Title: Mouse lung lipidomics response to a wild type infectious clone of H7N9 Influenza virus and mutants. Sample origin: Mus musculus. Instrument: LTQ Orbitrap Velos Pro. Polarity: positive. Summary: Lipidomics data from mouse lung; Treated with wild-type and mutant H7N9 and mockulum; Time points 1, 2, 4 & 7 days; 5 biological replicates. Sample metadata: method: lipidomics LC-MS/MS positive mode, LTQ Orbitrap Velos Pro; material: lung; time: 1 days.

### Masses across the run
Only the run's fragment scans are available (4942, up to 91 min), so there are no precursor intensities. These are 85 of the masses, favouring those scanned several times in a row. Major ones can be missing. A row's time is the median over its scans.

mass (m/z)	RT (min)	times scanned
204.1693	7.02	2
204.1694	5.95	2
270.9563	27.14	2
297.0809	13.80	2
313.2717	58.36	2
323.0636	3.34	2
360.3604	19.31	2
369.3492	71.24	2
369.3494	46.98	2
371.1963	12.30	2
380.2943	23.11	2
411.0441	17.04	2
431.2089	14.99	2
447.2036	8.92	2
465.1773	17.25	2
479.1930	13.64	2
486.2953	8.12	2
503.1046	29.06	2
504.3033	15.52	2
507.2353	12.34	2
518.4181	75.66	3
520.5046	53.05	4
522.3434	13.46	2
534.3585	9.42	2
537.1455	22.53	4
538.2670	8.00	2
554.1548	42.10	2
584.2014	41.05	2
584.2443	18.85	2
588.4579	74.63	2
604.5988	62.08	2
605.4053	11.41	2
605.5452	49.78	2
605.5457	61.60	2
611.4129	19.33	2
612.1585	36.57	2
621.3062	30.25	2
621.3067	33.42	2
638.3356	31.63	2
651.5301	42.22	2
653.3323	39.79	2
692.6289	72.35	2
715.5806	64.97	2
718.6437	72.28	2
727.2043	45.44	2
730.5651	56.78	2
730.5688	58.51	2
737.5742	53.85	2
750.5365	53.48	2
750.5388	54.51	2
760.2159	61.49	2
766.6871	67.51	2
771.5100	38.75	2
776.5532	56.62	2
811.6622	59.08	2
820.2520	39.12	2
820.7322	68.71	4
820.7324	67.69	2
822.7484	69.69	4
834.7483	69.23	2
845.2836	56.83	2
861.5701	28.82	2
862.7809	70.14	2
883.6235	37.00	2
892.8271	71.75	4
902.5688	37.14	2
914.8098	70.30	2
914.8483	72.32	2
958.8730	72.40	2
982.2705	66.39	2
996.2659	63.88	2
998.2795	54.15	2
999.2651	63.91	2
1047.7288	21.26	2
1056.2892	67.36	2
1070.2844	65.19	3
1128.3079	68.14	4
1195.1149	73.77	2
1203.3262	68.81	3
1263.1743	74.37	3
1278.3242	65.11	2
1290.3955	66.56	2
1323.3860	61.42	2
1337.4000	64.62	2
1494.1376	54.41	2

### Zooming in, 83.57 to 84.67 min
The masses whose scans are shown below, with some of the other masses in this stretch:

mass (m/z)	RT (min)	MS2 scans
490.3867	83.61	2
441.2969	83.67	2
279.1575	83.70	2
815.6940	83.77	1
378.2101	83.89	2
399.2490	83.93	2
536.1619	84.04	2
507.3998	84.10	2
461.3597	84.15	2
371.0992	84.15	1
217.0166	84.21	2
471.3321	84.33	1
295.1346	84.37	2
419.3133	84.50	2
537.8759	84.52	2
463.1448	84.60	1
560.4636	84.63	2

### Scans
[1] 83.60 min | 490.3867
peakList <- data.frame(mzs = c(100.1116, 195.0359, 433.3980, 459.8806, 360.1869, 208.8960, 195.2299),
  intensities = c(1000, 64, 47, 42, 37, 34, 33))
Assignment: Best ion formula, uncertain: C30H52NO4+.
Assigned peaks: m/z 100.1116 C6H14N+

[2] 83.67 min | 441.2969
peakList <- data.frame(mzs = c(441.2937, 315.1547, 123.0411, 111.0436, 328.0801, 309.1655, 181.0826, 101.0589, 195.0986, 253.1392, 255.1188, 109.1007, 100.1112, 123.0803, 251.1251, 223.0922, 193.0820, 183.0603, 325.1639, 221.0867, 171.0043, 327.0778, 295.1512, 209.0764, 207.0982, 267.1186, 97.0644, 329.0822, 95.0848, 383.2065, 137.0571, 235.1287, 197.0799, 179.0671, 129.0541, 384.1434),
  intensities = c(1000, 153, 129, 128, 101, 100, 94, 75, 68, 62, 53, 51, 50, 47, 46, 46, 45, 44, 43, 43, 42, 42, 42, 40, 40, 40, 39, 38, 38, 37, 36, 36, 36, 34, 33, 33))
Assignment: By mass alone: 129.0541 C6H9O3+, 123.0803 C8H11O+, 111.0436 C6H7O2+, 109.1007 C8H13+, 100.1112 C6H14N+, 97.0644 C6H9O+, 95.0848 C7H11+. No confident formula. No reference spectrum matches.

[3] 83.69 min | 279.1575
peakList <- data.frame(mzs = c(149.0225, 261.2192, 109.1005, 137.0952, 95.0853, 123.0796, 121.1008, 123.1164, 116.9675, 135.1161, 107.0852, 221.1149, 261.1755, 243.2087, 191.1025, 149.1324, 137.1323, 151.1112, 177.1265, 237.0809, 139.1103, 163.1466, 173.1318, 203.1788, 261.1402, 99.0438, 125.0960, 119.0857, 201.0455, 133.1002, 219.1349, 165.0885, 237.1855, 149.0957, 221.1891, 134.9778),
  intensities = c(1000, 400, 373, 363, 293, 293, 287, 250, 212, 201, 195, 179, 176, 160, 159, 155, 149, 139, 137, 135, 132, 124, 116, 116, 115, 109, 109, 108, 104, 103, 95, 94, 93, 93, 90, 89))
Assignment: Likely formula C16H22O4 ([M+H]+, ion C16H23O4+). Class: Benzene and substituted derivatives.
Assigned peaks: m/z 95.0853 C7H11+; m/z 99.0438 C5H7O2+; m/z 107.0852 C8H11+; m/z 109.1005 C8H13+; m/z 119.0857 C9H11+; m/z 121.1008 C9H13+; m/z 123.0796 C8H11O+; m/z 123.1164 C9H15+; m/z 125.0960 C8H13O+; m/z 133.1002 C10H13+; m/z 135.1161 C10H15+; m/z 137.0952 C9H13O+; m/z 137.1323 C10H17+; m/z 139.1103 C9H15O+; m/z 149.0225 C8H5O3+; m/z 149.0957 C10H13O+; m/z 149.1324 C11H17+; m/z 151.1112 C10H15O+; m/z 163.1466 C12H19+; m/z 173.1318 C13H17+; m/z 177.1265 C12H17O+
Candidates for C16H22O4 [M+H]+, with the chance of each: 0.26 Dibutyl phthalate, CCCCOC(=O)c1ccccc1C(=O)OCCCC; 0.09 MEHP, CCCCC(CC)COC(=O)c1ccccc1C(=O)O; 0.08 Diisobutyl phthalate, CC(C)COC(=O)c1ccccc1C(=O)OCC(C)C; 0.04 Octyl hydrogen phthalate, CCCCCCCCOC(=O)c1ccccc1C(=O)O; 0.53 other

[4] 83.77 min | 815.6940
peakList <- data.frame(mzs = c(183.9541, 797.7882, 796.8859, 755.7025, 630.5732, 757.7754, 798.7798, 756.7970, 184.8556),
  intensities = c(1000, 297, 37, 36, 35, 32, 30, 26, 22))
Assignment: Best ion formula, uncertain: C47H96N2O6P+.

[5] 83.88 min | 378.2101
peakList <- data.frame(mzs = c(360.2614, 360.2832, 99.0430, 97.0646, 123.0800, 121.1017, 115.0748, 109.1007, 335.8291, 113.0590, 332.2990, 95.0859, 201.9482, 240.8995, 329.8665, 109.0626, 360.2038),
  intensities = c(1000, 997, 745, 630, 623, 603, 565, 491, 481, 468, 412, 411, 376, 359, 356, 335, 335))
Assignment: Best ion formula, uncertain: C17H32NO8+. This spectrum alone may not be enough to confirm it.

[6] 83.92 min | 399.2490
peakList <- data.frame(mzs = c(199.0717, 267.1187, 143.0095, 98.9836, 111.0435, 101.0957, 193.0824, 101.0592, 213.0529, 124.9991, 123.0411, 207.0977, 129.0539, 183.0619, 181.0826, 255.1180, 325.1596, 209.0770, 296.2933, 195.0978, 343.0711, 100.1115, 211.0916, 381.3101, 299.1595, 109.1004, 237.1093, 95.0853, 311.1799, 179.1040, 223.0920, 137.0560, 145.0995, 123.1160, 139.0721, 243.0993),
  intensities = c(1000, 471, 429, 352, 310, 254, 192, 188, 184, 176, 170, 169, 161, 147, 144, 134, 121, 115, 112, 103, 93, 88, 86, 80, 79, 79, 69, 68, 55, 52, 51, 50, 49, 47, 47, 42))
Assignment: Likely Tri(butoxyethyl)phosphate, CCCCOCCOP(=O)(OCCOCCCC)OCCOCCCC or a close isomer (C18H39O7P, [M+H]+). Class: Organic phosphoric acids and derivatives.
Assigned peaks: m/z 95.0853 C7H11+; m/z 98.9836 H4O4P+; m/z 101.0592 C5H9O2+; m/z 101.0957 C6H13O+; m/z 109.1004 C8H13+; m/z 111.0435 C6H7O2+; m/z 123.1160 C9H15+; m/z 124.9991 C2H6O4P+; m/z 129.0539 C6H9O3+; m/z 143.0095 C2H8O5P+; m/z 145.0995 C11H13+; m/z 199.0717 C6H16O5P+; m/z 299.1595 C12H28O6P+
Candidates for C18H39O7P [M+H]+, with the chance of each: 0.40 Tri(butoxyethyl)phosphate, CCCCOCCOP(=O)(OCCOCCCC)OCCOCCCC; 0.60 other

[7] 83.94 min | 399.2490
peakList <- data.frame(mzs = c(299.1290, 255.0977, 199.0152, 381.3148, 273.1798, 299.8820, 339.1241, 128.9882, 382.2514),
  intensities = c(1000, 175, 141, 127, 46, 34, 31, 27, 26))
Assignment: The ion is C18H40O7P+. This scan alone may not settle the call. Much of the strong signal is not assigned to this ion.

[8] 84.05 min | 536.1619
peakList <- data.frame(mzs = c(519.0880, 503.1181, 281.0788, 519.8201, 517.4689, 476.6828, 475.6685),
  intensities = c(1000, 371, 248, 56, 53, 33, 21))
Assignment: Likely siloxane background ion. This scan alone may not settle the call.

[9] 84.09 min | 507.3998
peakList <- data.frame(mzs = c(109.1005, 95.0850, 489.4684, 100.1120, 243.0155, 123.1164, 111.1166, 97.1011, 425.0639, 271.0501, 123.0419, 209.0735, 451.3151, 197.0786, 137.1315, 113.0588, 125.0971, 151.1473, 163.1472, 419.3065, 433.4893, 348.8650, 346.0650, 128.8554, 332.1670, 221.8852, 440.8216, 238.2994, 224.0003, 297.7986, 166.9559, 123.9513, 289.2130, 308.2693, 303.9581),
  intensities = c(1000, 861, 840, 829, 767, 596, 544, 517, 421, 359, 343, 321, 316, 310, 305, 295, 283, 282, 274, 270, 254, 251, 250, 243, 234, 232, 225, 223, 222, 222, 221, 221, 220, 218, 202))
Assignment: Best ion formula, uncertain: C31H55O5+. This scan alone may not settle the call.

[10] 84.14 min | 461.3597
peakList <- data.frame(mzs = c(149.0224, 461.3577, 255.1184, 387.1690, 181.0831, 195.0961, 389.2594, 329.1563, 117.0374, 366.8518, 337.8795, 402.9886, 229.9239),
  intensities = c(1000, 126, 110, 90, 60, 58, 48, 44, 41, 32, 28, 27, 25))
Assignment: Best ion formula, uncertain: C29H49O4+. This spectrum alone may not be enough to confirm it.
Assigned peaks: m/z 149.0224 C8H5O3+; m/z 461.3577 C29H49O4+ precursor

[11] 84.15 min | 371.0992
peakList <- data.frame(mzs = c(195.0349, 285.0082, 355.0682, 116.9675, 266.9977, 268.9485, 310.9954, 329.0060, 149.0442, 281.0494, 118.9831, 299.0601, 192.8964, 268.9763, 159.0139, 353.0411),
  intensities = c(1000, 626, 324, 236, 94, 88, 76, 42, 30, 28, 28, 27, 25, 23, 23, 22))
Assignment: Likely siloxane background ion.

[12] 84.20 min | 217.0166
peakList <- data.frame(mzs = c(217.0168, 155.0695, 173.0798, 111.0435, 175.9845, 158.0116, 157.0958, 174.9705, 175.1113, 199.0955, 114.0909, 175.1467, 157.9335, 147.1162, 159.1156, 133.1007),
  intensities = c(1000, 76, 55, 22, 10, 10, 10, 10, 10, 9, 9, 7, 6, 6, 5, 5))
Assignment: Neutral losses: C3H6 to 174.9705. By mass alone: 111.0435 C6H7O2+. No confident formula. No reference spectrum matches.

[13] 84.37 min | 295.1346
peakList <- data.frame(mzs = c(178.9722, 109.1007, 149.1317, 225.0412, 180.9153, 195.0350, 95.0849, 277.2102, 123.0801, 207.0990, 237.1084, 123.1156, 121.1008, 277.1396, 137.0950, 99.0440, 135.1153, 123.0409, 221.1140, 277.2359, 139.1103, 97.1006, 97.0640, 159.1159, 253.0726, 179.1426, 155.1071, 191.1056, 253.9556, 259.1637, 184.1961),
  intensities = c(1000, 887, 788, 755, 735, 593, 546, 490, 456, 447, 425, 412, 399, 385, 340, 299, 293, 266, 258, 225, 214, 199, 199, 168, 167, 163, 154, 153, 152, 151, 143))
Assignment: By mass alone: 159.1159 C12H15+, 149.1317 C11H17+, 123.1156 C9H15+, 123.0801 C8H11O+, 121.1008 C9H13+, 109.1007 C8H13+, 99.0440 C5H7O2+, 97.1006 C7H13+, 95.0849 C7H11+. No confident formula. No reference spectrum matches.

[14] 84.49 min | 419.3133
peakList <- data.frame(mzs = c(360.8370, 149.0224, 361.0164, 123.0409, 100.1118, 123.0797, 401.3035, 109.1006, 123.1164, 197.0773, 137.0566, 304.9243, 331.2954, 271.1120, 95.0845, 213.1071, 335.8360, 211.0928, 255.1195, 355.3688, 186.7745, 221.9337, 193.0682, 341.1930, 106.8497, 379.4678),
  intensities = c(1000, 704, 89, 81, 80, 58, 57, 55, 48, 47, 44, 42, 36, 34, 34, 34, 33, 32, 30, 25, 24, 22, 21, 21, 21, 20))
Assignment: Best ion formula, uncertain: C26H43O4+.

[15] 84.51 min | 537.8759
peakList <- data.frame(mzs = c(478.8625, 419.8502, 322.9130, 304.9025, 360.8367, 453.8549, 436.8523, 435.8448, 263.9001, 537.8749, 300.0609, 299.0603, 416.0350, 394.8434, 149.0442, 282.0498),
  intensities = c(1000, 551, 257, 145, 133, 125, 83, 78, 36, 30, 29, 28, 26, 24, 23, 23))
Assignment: Likely inorganic or metal-containing ion.

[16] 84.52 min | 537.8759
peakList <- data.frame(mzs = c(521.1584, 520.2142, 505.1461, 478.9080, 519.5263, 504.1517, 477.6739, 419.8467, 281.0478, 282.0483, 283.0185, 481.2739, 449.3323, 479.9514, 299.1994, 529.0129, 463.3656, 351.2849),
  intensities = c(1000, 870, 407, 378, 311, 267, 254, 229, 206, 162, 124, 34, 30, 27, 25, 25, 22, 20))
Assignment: Likely inorganic or metal-containing ion. This scan alone may not settle the call.

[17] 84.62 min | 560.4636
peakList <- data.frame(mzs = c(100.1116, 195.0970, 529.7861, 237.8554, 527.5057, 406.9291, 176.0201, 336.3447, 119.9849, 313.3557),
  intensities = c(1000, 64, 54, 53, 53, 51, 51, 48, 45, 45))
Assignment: Best ion formula, uncertain: C35H62NO4+.
Assigned peaks: m/z 100.1116 C6H14N+

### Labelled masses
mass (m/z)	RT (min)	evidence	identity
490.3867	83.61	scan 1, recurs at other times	tentatively C30H52NO4+ (perhaps background, or a peak's tail)
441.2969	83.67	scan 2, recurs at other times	unknown (perhaps background, or a peak's tail)
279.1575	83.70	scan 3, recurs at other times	probably C16H22O4 [M+H]+ (perhaps background, or a peak's tail)
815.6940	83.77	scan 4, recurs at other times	tentatively C47H96N2O6P+ (perhaps background, or a peak's tail)
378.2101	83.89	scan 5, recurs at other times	tentatively C17H32NO8+ (perhaps background, or a peak's tail)
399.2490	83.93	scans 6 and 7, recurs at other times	likely Tri(butoxyethyl)phosphate or an isomer, C18H39O7P [M+H]+, usually a lab contaminant (perhaps background, or a peak's tail)
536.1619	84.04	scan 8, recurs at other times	probably a siloxane background ion (perhaps background, or a peak's tail)
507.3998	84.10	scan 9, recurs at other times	tentatively C31H55O5+ (perhaps background, or a peak's tail)
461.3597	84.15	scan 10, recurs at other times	tentatively C29H49O4+ (perhaps background, or a peak's tail)
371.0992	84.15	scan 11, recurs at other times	probably a siloxane background ion (perhaps background, or a peak's tail)
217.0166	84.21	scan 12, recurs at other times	unknown (perhaps background, or a peak's tail)
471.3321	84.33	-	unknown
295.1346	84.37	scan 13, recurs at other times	unknown (perhaps background, or a peak's tail)
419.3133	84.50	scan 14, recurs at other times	tentatively C26H43O4+ (perhaps background, or a peak's tail)
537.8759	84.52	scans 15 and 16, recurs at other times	probably an inorganic or metal-containing ion (perhaps background, or a peak's tail)
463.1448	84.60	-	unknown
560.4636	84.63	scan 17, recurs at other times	tentatively C35H62NO4+ (perhaps background, or a peak's tail)